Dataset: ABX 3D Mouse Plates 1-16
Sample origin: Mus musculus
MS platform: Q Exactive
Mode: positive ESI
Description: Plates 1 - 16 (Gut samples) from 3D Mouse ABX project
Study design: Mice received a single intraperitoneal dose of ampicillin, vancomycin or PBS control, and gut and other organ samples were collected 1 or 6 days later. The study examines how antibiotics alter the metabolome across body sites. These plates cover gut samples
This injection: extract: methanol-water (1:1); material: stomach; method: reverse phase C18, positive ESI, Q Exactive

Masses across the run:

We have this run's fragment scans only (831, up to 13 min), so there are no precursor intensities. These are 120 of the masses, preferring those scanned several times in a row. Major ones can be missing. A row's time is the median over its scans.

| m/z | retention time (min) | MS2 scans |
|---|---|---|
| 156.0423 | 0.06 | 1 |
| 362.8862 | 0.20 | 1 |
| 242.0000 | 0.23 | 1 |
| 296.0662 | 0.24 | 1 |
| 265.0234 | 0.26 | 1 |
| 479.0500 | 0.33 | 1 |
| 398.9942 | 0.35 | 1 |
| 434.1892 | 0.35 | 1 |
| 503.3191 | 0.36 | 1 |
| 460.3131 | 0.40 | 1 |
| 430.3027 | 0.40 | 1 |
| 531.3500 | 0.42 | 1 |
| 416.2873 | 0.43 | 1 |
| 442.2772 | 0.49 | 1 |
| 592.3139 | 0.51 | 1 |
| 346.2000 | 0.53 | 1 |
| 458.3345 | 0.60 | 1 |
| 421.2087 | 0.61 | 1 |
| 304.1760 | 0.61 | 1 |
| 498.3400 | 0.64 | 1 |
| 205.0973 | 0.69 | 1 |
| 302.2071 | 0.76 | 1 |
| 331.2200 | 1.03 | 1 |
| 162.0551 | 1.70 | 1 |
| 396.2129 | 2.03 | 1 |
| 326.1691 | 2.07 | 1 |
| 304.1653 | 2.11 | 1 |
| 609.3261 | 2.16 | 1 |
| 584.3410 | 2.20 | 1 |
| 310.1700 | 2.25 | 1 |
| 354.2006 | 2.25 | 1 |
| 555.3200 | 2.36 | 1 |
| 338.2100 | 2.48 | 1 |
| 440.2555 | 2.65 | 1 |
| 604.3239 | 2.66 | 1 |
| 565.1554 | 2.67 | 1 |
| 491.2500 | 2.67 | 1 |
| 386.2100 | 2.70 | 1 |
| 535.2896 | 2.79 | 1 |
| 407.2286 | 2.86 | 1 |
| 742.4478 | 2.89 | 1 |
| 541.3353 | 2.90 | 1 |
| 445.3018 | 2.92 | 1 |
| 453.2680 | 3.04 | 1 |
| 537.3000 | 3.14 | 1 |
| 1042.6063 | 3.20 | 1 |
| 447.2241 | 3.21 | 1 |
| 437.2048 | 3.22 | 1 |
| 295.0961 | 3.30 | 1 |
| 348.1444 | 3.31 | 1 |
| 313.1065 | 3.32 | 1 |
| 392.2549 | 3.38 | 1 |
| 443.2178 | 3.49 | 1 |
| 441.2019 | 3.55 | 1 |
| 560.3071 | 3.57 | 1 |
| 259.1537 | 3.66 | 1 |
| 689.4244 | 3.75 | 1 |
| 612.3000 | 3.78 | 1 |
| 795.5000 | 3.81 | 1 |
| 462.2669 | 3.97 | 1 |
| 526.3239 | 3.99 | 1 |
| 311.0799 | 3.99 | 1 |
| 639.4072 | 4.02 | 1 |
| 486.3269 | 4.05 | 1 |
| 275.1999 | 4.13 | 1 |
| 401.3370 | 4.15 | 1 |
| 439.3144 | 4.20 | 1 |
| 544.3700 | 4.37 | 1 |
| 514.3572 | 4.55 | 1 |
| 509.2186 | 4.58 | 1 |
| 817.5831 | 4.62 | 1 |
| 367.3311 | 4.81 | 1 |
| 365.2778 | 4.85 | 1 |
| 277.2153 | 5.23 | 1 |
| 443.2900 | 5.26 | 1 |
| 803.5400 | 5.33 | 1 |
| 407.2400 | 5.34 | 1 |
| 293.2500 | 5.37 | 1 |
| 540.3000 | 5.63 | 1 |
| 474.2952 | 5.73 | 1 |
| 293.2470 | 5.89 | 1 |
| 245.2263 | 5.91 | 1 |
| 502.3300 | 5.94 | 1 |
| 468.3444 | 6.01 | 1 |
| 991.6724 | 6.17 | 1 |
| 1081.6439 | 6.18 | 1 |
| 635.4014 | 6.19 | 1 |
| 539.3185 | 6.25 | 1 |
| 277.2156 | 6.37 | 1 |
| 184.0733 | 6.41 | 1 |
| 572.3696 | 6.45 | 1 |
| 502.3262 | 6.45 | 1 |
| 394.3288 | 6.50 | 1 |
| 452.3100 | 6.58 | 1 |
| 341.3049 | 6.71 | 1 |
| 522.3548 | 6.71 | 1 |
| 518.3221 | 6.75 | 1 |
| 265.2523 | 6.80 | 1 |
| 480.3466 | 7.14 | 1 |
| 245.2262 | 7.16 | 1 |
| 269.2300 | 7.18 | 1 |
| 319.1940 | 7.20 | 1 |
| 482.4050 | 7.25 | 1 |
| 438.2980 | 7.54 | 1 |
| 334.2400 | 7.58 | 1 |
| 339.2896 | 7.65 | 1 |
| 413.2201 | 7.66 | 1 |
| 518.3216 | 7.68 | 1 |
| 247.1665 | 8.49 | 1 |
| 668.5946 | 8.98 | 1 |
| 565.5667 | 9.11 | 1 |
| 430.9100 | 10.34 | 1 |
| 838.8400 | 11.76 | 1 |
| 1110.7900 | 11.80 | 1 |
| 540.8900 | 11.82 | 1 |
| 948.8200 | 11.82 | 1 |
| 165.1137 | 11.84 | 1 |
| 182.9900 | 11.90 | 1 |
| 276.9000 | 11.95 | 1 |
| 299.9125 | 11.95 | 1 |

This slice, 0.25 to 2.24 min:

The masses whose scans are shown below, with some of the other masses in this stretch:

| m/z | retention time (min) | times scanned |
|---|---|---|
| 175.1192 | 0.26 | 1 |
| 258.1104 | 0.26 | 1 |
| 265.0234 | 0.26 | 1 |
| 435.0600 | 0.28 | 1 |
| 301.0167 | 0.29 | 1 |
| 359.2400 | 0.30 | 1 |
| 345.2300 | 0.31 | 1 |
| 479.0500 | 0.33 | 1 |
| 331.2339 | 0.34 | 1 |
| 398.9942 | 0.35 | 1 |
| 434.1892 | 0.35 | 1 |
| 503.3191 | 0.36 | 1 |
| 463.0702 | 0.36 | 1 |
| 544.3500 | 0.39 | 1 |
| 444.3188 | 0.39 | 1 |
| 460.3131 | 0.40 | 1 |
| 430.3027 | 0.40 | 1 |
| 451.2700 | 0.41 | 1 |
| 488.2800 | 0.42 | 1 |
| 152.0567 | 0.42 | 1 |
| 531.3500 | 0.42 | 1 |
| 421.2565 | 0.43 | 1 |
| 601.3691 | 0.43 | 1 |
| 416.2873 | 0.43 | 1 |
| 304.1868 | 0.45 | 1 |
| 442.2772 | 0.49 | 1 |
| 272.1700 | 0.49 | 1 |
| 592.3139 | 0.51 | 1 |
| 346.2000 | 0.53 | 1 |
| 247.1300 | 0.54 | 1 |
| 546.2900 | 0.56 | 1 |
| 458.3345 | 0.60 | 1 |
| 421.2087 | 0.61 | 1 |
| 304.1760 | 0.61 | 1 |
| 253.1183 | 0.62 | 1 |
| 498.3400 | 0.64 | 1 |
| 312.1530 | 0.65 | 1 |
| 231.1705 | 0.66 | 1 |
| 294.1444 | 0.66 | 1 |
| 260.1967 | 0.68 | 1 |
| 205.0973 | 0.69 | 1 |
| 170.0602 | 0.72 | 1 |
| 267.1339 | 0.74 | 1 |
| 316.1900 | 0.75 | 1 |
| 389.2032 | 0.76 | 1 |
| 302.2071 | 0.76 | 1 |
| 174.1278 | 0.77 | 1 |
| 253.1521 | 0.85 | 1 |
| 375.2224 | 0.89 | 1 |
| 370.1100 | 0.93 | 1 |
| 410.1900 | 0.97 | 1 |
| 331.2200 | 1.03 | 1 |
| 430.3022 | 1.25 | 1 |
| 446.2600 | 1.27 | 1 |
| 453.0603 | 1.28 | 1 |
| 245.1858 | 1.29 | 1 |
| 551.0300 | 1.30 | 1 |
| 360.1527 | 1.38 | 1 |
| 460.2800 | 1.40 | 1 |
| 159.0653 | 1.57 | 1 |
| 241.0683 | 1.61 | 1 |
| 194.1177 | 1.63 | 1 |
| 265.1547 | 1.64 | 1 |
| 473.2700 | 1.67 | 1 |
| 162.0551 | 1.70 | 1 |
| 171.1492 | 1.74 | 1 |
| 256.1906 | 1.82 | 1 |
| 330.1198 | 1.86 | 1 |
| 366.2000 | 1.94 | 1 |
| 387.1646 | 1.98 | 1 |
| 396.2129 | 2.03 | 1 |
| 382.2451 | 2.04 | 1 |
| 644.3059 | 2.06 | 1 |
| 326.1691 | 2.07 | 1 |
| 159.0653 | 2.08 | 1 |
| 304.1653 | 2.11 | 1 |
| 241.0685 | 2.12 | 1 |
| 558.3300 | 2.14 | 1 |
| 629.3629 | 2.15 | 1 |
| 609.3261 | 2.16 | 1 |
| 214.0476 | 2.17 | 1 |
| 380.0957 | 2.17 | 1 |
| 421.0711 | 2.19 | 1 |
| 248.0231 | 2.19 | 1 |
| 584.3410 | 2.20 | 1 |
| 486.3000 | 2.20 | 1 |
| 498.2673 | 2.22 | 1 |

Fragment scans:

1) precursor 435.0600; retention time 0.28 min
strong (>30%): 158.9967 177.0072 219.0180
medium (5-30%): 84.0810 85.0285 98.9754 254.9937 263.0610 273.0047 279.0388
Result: By mass alone: 85.0285 C4H5O2+, 84.0810 C5H10N+. Ranked ion formulas (unconfirmed): C17H15N4O8S+, score 0.47.

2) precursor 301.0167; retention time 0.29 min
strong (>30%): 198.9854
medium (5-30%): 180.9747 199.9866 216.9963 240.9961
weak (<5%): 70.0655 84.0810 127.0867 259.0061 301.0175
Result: Composition C15H9O5S+; not identified further. May be an in-source fragment.
Peaks: 301.0175 precursor; 259.0061 C13H7O4S+ (C2H2O lost)

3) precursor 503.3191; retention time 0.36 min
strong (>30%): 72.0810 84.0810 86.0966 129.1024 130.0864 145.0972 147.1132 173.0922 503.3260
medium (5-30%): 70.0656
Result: By mass alone: 173.0922 C7H13N2O3+, 147.1132 C6H15N2O2+, 145.0972 C6H13N2O2+, 130.0864 C6H12NO2+, 129.1024 C6H13N2O+, 86.0966 C5H12N+, 84.0810 C5H10N+, 72.0810 C4H10N+, 70.0656 C4H8N+. Ranked ion formulas (unconfirmed): C22H43N6O7+, score 0.15.

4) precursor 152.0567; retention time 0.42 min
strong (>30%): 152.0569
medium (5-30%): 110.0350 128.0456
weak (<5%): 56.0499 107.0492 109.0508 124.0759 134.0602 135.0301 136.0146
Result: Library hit: guanine; C5H5N5O; [M+H]+; [nH]1cnc2[nH]c(N)nc(=O)c12. Class: Imidazopyrimidines.
Peaks: 152.0569 precursor; 135.0301 C5H3N4O+ (NH3 lost); 110.0350 C4H4N3O+ (CH2N2 lost); 109.0508 C4H5N4+ (HNCO lost)

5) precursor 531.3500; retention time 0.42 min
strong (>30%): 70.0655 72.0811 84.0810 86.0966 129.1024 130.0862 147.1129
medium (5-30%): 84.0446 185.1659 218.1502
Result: Likely formula C24H46N6O7 ([M+H]+, ion C24H47N6O7+). Likely class: Polypeptides.
Peaks: 218.1502 C9H20N3O3+; 185.1659 C10H21N2O+; 147.1129 C6H15N2O2+; 130.0862 C6H12NO2+; 129.1024 C6H13N2O+; 86.0966 C5H12N+; 84.0810 C5H10N+; 84.0446 C4H6NO+; 72.0811 C4H10N+; 70.0655 C4H8N+

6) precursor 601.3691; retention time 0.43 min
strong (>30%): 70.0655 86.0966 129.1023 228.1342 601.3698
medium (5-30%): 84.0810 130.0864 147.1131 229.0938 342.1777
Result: Likely formula C26H48N8O8 ([M+H]+, ion C26H49N8O8+). Likely class: Polypeptides.
Peaks: 601.3698 precursor; 342.1777 C14H24N5O5+; 228.1342 C10H18N3O3+; 147.1131 C6H15N2O2+; 130.0864 C6H12NO2+; 129.1023 C6H13N2O+; 86.0966 C5H12N+; 84.0810 C5H10N+; 70.0655 C4H8N+

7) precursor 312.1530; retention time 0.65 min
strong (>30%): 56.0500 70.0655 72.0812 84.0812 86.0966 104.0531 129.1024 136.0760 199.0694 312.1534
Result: Likely formula C12H23N3O5 ([M+Na]+, ion C12H23N3NaO5+). Likely class: Carboxylic acids and derivatives. Another ion of the same compound would help confirm this.
Peaks: 312.1534 precursor; 199.0694 C6H12N2NaO4+ (C6H11NO lost); 136.0760 C8H10NO+; 129.1024 C6H13N2O+ (C6H10NNaO4 lost); 86.0966 C5H12N+; 84.0812 C5H10N+; 72.0812 C4H10N+; 70.0655 C4H8N+; 56.0500 C3H6N+

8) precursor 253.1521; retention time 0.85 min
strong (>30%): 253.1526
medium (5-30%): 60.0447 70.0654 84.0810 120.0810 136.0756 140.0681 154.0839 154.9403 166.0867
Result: Likely formula C11H22N2O3 ([M+Na]+, ion C11H22N2NaO3+). Likely class: Carboxylic acids and derivatives.
Peaks: 253.1526 precursor; 166.0867 C9H12NO2+; 154.0839 C6H13NNaO2+ (C5H9NO lost); 140.0681 C5H11NNaO2+ (C6H11NO lost); 136.0756 C8H10NO+; 120.0810 C8H10N+; 84.0810 C5H10N+ (C6H12NNaO3 lost); 70.0654 C4H8N+ (C7H14NNaO3 lost); 60.0447 C2H6NO+ (C9H16NNaO2 lost)

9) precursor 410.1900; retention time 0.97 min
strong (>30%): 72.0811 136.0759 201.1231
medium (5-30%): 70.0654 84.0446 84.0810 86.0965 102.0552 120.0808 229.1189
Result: Likely formula C19H27N3O7 ([M+H]+, ion C19H28N3O7+). Likely class: Polypeptides.
Chance of each structure for C19H27N3O7 [M+H]+: Val-Glu-Tyr, CC(C)C(N)C(=O)NC(CCC(=O)O)C(=O)NC(Cc1ccc(O)cc1)C(=O)O, p=48%; Glu-Val-Tyr, CC(C)C(NC(=O)C(N)CCC(=O)O)C(=O)NC(Cc1ccc(O)cc1)C(=O)O, p=8%; something else, p=44%
Peaks: 229.1189 C10H17N2O4+ (C9H11NO3 lost); 201.1231 C9H17N2O3+; 136.0759 C8H10NO+; 120.0808 C8H10N+; 102.0552 C4H8NO2+; 86.0965 C5H12N+; 84.0810 C5H10N+; 84.0446 C4H6NO+; 72.0811 C4H10N+; 70.0654 C4H8N+

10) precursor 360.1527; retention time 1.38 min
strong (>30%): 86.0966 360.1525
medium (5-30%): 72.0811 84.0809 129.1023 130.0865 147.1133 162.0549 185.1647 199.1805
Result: Tentatively Thr-Ala-Phe, CC(NC(=O)C(N)C(C)O)C(=O)NC(Cc1ccccc1)C(=O)O or a related isomer (C16H23N3O5, [M+Na]+). Another ion of the same compound would help confirm this.
Peaks: 360.1525 precursor; 185.1647 C10H21N2O+ (C6H2NNaO4 lost); 162.0549 C9H8NO2+ (C7H15N2NaO3 lost); 147.1133 C6H15N2O2+; 130.0865 C6H12NO2+; 129.1023 C6H13N2O+; 86.0966 C5H12N+; 84.0809 C5H10N+; 72.0811 C4H10N+

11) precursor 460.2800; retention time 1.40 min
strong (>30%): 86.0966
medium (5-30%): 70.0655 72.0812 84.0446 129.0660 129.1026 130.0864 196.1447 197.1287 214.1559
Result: Best ion formula, uncertain: C23H43NO6P+. This spectrum alone may not be enough to confirm it.
Peaks: 130.0864 C6H12NO2+; 86.0966 C5H12N+; 84.0446 C4H6NO+; 72.0812 C4H10N+; 70.0655 C4H8N+

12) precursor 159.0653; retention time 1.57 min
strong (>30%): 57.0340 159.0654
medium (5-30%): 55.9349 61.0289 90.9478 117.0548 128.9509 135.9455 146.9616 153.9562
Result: Best ion formula, uncertain: C7H11O4+. May be an in-source fragment.
Peaks: 159.0654 precursor; 117.0548 C5H9O3+ (C2H2O lost); 61.0289 C2H5O2+ (C5H6O2 lost); 57.0340 C3H5O+ (C4H6O3 lost)

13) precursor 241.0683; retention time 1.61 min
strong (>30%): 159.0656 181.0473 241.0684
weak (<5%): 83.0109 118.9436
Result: [M+Na]+ of C9H14O6; best candidate, uncertain: triacetin, CC(=O)OCC(COC(C)=O)OC(C)=O. Likely class: Glycerolipids.
Chance of each structure for C9H14O6 [M+Na]+: triacetin, CC(=O)OCC(COC(C)=O)OC(C)=O, p=69%; something else, p=31%
Peaks: 241.0684 precursor; 181.0473 C7H10NaO4+ (C2H4O2 lost); 159.0656 C7H11O4+ (C2H3NaO2 lost)

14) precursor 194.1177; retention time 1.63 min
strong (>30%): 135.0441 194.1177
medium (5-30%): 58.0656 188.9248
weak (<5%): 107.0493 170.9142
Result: [M]+ of C11H16NO2; best candidate, uncertain: (4-carboxyphenyl)methyl-trimethylazanium, C[N+](C)(C)Cc1ccc(C(=O)O)cc1.
Chance of each structure for C11H16NO2 [M]+: (4-carboxyphenyl)methyl-trimethylazanium, C[N+](C)(C)Cc1ccc(C(=O)O)cc1, p=57%; (3-carboxyphenyl)methyl-trimethylazanium, C[N+](C)(C)Cc1cccc(C(=O)O)c1, p=6%; something else, p=37%
Peaks: 194.1177 precursor; 135.0441 C8H7O2+ (C3H9N lost); 107.0493 C7H7O+ (C4H9NO lost); 58.0656 C3H8N+ (C8H8O2 lost)

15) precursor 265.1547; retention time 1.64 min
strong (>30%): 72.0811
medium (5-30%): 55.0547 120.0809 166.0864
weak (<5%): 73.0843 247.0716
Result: Likely Valylphenylalanine, CC(C)C(N)C(=O)NC(Cc1ccccc1)C(=O)O or a close isomer (C14H20N2O3, [M+H]+). Likely class: Carboxylic acids and derivatives.
Peaks: 166.0864 C9H12NO2+ (C5H9NO lost); 120.0809 C8H10N+ (C6H11NO3 lost); 72.0811 C4H10N+ (C10H11NO3 lost); 55.0547 C4H7+

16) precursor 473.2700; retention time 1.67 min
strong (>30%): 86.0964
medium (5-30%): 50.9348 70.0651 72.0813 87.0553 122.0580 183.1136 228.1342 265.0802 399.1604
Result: Likely formula C20H36N6O7 ([M+H]+, ion C20H37N6O7+). Likely class: Polypeptides. This scan alone may not settle the call.
Peaks: 228.1342 C10H18N3O3+; 183.1136 C9H15N2O2+; 87.0553 C3H7N2O+; 86.0964 C5H12N+; 72.0813 C4H10N+; 70.0651 C4H8N+

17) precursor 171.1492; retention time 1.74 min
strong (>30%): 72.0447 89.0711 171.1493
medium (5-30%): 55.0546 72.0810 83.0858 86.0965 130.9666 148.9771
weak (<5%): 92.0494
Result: Likely formula C9H18N2O ([M+H]+, ion C9H19N2O+).
Chance of each structure for C9H18N2O [M+H]+: 3-Cyclohexyl-1,1-dimethylurea, CN(C)C(=O)NC1CCCCC1, p=27%; something else, p=73%
Peaks: 171.1493 precursor; 89.0711 C3H9N2O+ (C6H10 lost); 86.0965 C5H12N+ (C4H7NO lost); 83.0858 C6H11+ (C3H8N2O lost); 72.0810 C4H10N+ (C5H9NO lost); 72.0447 C3H6NO+ (C6H13N lost); 55.0546 C4H7+ (C5H12N2O lost)

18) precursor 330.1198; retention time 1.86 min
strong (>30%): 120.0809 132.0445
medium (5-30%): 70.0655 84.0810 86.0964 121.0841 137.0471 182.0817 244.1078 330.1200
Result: By mass alone: 120.0809 C8H10N+, 86.0964 C5H12N+, 84.0810 C5H10N+, 70.0655 C4H8N+.

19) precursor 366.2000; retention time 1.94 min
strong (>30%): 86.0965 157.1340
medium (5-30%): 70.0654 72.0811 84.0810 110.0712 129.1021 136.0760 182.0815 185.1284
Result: Likely formula C18H27N3O5 ([M+H]+, ion C18H28N3O5+). Likely class: Polypeptides.
Chance of each structure for C18H27N3O5 [M+H]+: Ile-Ala-Tyr, CCC(C)C(N)C(=O)NC(C)C(=O)NC(Cc1ccc(O)cc1)C(=O)O, p=17%; Ala-Ile-Tyr, CCC(C)C(NC(=O)C(C)N)C(=O)NC(Cc1ccc(O)cc1)C(=O)O, p=10%; Leu-Ala-Tyr, CC(C)CC(N)C(=O)NC(C)C(=O)NC(Cc1ccc(O)cc1)C(=O)O, p=6%; something else, p=67%
Peaks: 185.1284 C9H17N2O2+ (C9H11NO3 lost); 182.0815 C9H12NO3+ (C9H16N2O2 lost); 157.1340 C8H17N2O+; 136.0760 C8H10NO+; 129.1021 C6H13N2O+; 110.0712 C5H8N3+; 86.0965 C5H12N+; 84.0810 C5H10N+; 72.0811 C4H10N+; 70.0654 C4H8N+

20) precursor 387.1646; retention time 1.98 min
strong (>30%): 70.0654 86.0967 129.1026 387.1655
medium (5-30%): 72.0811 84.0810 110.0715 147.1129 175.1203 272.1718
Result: Best ion formula, uncertain: C17H24N4NaO5+. Another ion of the same compound would help confirm this.
Peaks: 387.1655 precursor; 175.1203 C9H16N2Na+; 147.1129 C6H15N2O2+; 129.1026 C6H13N2O+; 110.0715 C5H8N3+; 86.0967 C5H12N+; 84.0810 C5H10N+; 72.0811 C4H10N+; 70.0654 C4H8N+

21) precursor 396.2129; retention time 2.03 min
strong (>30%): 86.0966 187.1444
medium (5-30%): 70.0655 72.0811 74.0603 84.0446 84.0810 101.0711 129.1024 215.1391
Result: Likely formula C19H29N3O6 ([M+H]+, ion C19H30N3O6+). Likely class: Polypeptides.
Chance of each structure for C19H29N3O6 [M+H]+: Thr-Leu-Tyr, CC(C)CC(NC(=O)C(N)C(C)O)C(=O)NC(Cc1ccc(O)cc1)C(=O)O, p=27%; Thr-Ile-Tyr, CCC(C)C(NC(=O)C(N)C(C)O)C(=O)NC(Cc1ccc(O)cc1)C(=O)O, p=11%; something else, p=62%
Peaks: 215.1391 C10H19N2O3+ (C9H11NO3 lost); 187.1444 C9H19N2O2+; 129.1024 C6H13N2O+; 101.0711 C4H9N2O+; 86.0966 C5H12N+; 84.0810 C5H10N+; 84.0446 C4H6NO+; 74.0603 C3H8NO+; 72.0811 C4H10N+; 70.0655 C4H8N+

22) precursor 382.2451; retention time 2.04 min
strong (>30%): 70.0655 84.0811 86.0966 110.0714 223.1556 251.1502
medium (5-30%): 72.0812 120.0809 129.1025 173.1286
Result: Tentatively CCC(C)C(NC(=O)C(Cc1cnc[nH]1)NC(=O)C(N)CC(C)C)C(=O)O or a related isomer (C18H31N5O4, [M+H]+). Likely class: Polypeptides.
Peaks: 251.1502 C12H19N4O2+ (C6H13NO2 lost); 223.1556 C11H19N4O+ (C7H13NO3 lost); 173.1286 C8H17N2O2+; 129.1025 C6H13N2O+; 120.0809 C8H10N+; 110.0714 C5H8N3+; 86.0966 C5H12N+; 84.0811 C5H10N+; 72.0812 C4H10N+; 70.0655 C4H8N+

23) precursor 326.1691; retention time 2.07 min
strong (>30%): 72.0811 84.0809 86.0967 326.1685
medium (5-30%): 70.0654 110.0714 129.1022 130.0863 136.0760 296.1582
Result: Best ion formula, uncertain: C13H25N3NaO5+.
Peaks: 326.1685 precursor; 296.1582 C12H23N3NaO4+ (CH2O lost); 136.0760 C8H10NO+; 130.0863 C6H12NO2+ (C7H13N2NaO3 lost); 129.1022 C6H13N2O+ (C7H12NNaO4 lost); 110.0714 C5H8N3+; 86.0967 C5H12N+; 84.0809 C5H10N+; 72.0811 C4H10N+; 70.0654 C4H8N+

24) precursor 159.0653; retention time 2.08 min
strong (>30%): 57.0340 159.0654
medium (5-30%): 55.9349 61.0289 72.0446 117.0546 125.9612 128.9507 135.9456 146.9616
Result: Best ion formula, uncertain: C7H11O4+.
Chance of each structure: Glyceryl diacetate, CC(=O)OCC(CO)OC(C)=O as [M+H-H2O]+, p=28%; (3-acetyloxy-2-hydroxypropyl) acetate, CC(=O)OCC(O)COC(C)=O as [M+H-H2O]+, p=6%; 2-acetyloxyprop-1-enyl acetate, CC(=O)OC=C(C)OC(C)=O as [M+H]+, p=3%; something else, p=63%
Peaks: 159.0654 precursor; 117.0546 C5H9O3+ (C2H2O lost); 61.0289 C2H5O2+ (C5H6O2 lost); 57.0340 C3H5O+ (C4H6O3 lost)

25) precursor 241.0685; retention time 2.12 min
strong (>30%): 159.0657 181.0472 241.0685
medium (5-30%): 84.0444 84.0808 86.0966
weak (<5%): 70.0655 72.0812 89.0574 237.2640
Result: Losses from the precursor: C2H4O2 to 181.0472. By mass alone: 84.0444 C4H6NO+.

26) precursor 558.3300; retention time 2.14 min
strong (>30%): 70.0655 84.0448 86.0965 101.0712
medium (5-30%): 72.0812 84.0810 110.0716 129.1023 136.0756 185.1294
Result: By mass alone: 129.1023 C6H13N2O+, 110.0716 C5H8N3+, 101.0712 C4H9N2O+, 86.0965 C5H12N+, 84.0810 C5H10N+, 84.0448 C4H6NO+, 72.0812 C4H10N+, 70.0655 C4H8N+.

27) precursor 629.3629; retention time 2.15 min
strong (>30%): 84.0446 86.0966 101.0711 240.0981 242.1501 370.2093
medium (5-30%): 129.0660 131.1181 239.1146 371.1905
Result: Likely formula C27H48N8O9 ([M+H]+, ion C27H49N8O9+). Likely class: Polypeptides.
Peaks: 242.1501 C11H20N3O3+; 240.0981 C10H14N3O4+; 239.1146 C10H15N4O3+; 131.1181 C6H15N2O+; 129.0660 C5H9N2O2+; 101.0711 C4H9N2O+; 86.0966 C5H12N+; 84.0446 C4H6NO+

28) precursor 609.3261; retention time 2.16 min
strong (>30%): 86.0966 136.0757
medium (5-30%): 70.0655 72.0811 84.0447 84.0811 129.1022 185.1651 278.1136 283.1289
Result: Likely formula C28H44N6O9 ([M+H]+, ion C28H45N6O9+). This scan alone may not settle the call.
Peaks: 283.1289 C13H19N2O5+; 278.1136 C13H16N3O4+; 185.1651 C10H21N2O+; 136.0757 C8H10NO+; 129.1022 C6H13N2O+; 86.0966 C5H12N+; 84.0811 C5H10N+; 84.0447 C4H6NO+; 72.0811 C4H10N+; 70.0655 C4H8N+

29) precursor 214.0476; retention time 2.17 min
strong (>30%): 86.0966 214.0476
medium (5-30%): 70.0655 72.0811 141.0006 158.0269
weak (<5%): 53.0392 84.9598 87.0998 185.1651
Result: Best ion formula, uncertain: C10H9NNaO3+. Another ion of the same compound would help confirm this.

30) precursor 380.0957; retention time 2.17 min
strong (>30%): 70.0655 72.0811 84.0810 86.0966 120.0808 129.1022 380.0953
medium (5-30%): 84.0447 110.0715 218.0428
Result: Losses from the precursor: C6H10O5 to 218.0428. By mass alone: 129.1022 C6H13N2O+, 120.0808 C8H10N+, 110.0715 C5H8N3+, 86.0966 C5H12N+, 84.0810 C5H10N+, 84.0447 C4H6NO+, 72.0811 C4H10N+, 70.0655 C4H8N+. Ranked ion formulas (unconfirmed): C11H19N5O8P+, score 0.20.

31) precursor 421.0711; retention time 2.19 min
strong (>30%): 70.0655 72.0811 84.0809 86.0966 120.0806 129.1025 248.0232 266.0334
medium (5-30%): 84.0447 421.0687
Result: By mass alone: 129.1025 C6H13N2O+, 120.0806 C8H10N+, 86.0966 C5H12N+, 84.0809 C5H10N+, 84.0447 C4H6NO+, 72.0811 C4H10N+, 70.0655 C4H8N+. Ranked ion formulas (unconfirmed): C18H17N2O8S+, score 0.11.

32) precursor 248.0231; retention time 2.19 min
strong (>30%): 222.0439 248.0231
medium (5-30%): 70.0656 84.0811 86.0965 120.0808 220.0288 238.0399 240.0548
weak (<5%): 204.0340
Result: Probably not a sample metabolite as such: calcium adduct ion, CaC10H10NO4+.

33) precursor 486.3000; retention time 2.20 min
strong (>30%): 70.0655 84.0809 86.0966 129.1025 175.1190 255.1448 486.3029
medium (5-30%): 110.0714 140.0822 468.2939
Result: By mass alone: 129.1025 C6H13N2O+, 110.0714 C5H8N3+, 86.0966 C5H12N+, 84.0809 C5H10N+, 70.0655 C4H8N+.

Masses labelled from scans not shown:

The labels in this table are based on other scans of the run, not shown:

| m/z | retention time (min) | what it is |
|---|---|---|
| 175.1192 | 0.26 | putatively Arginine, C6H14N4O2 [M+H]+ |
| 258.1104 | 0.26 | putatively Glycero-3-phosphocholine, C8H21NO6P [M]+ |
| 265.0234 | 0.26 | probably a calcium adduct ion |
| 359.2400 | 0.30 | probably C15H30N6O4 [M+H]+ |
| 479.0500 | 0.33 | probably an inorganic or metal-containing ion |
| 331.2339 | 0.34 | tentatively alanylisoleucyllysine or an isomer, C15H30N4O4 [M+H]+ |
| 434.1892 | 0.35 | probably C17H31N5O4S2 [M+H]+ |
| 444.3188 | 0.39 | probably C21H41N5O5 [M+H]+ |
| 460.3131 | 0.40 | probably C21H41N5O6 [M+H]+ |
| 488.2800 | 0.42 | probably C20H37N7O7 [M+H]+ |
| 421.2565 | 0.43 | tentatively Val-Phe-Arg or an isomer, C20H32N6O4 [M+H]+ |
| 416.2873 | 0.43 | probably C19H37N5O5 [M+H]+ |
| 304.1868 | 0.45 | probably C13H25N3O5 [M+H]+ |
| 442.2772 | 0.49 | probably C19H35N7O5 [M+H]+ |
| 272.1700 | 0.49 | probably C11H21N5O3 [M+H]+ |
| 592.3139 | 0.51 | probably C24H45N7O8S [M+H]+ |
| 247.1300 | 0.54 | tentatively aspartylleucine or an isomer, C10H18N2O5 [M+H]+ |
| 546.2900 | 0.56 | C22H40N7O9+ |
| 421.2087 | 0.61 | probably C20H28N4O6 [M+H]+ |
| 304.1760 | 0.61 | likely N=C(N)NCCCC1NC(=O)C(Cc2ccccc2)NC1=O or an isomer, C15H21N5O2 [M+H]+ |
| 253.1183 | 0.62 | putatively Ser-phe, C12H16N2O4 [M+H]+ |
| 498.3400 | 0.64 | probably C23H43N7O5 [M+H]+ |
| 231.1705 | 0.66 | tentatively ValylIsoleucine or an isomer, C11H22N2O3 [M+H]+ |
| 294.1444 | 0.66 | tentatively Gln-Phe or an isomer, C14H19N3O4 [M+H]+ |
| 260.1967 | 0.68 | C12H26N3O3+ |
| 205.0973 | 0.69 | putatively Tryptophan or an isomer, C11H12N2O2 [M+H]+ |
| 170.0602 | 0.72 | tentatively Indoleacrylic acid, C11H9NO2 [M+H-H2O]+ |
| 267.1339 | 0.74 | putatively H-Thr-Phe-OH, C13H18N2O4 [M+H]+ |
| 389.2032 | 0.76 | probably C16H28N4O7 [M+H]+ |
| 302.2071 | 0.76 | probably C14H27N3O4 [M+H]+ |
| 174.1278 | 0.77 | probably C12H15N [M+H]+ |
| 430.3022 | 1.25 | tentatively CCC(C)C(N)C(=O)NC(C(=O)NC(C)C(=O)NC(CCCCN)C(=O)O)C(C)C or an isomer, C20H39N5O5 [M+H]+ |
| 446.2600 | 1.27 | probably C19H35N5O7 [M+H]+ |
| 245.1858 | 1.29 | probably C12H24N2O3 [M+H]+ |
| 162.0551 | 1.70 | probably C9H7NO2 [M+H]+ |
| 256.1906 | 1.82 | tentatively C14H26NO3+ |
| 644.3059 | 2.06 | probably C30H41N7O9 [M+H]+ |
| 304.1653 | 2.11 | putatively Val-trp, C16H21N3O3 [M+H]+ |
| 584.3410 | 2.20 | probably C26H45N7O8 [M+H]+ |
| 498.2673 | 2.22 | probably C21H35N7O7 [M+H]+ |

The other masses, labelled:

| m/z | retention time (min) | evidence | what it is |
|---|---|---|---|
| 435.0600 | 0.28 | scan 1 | unlabelled |
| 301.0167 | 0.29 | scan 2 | probably C15H9O5S+ |
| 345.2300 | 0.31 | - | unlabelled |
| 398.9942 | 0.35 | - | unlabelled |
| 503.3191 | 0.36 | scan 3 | unlabelled |
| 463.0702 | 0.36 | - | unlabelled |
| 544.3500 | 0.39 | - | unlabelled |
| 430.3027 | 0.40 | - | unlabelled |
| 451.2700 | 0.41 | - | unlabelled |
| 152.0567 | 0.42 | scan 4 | putatively guanine, C5H5N5O [M+H]+ |
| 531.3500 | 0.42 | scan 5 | probably C24H46N6O7 [M+H]+ |
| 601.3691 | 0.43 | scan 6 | probably C26H48N8O8 [M+H]+ |
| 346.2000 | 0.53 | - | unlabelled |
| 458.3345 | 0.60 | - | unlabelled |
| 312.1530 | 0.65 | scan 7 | probably C12H23N3O5 [M+Na]+ |
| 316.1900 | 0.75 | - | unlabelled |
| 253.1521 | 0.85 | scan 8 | probably C11H22N2O3 [M+Na]+ |
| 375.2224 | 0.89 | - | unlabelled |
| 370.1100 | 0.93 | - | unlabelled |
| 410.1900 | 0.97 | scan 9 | probably C19H27N3O7 [M+H]+ |
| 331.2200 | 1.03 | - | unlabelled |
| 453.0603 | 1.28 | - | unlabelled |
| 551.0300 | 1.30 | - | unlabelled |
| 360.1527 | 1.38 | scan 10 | tentatively Thr-Ala-Phe or an isomer, C16H23N3O5 [M+Na]+ |
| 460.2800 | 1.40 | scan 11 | tentatively C23H43NO6P+ |
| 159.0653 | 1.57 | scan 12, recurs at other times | tentatively C7H11O4+ (perhaps background, or a peak's tail) |
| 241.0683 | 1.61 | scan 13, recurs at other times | tentatively triacetin, C9H14O6 [M+Na]+ (perhaps background, or a peak's tail) |
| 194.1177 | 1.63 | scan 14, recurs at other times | tentatively (4-carboxyphenyl)methyl-trimethylazanium, C11H16NO2 [M]+, usually a lab contaminant (perhaps background, or a peak's tail) |
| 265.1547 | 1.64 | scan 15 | likely Valylphenylalanine or an isomer, C14H20N2O3 [M+H]+ |
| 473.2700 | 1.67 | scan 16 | probably C20H36N6O7 [M+H]+ |
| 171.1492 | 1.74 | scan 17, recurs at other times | probably C9H18N2O [M+H]+ (perhaps background, or a peak's tail) |
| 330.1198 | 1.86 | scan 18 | unlabelled |
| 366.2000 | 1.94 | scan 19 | probably C18H27N3O5 [M+H]+ |
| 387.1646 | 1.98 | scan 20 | tentatively C17H24N4NaO5+ |
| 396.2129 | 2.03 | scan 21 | probably C19H29N3O6 [M+H]+ |
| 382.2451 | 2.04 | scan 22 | tentatively CCC(C)C(NC(=O)C(Cc1cnc[nH]1)NC(=O)C(N)CC(C)C)C(=O)O or an isomer, C18H31N5O4 [M+H]+ |
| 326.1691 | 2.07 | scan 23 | tentatively C13H25N3NaO5+ |
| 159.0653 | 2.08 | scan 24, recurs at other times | tentatively C7H11O4+ (perhaps background, or a peak's tail) |
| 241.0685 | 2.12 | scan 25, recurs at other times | unlabelled (perhaps background, or a peak's tail) |
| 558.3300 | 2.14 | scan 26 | unlabelled |
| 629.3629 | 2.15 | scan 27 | probably C27H48N8O9 [M+H]+ |
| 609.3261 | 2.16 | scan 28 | probably C28H44N6O9 [M+H]+ |
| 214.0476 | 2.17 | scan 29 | tentatively C10H9NNaO3+ |
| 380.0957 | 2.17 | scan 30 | unlabelled |
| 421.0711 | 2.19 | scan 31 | unlabelled |
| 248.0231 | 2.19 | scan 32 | probably a calcium adduct ion |
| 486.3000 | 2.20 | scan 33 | unlabelled |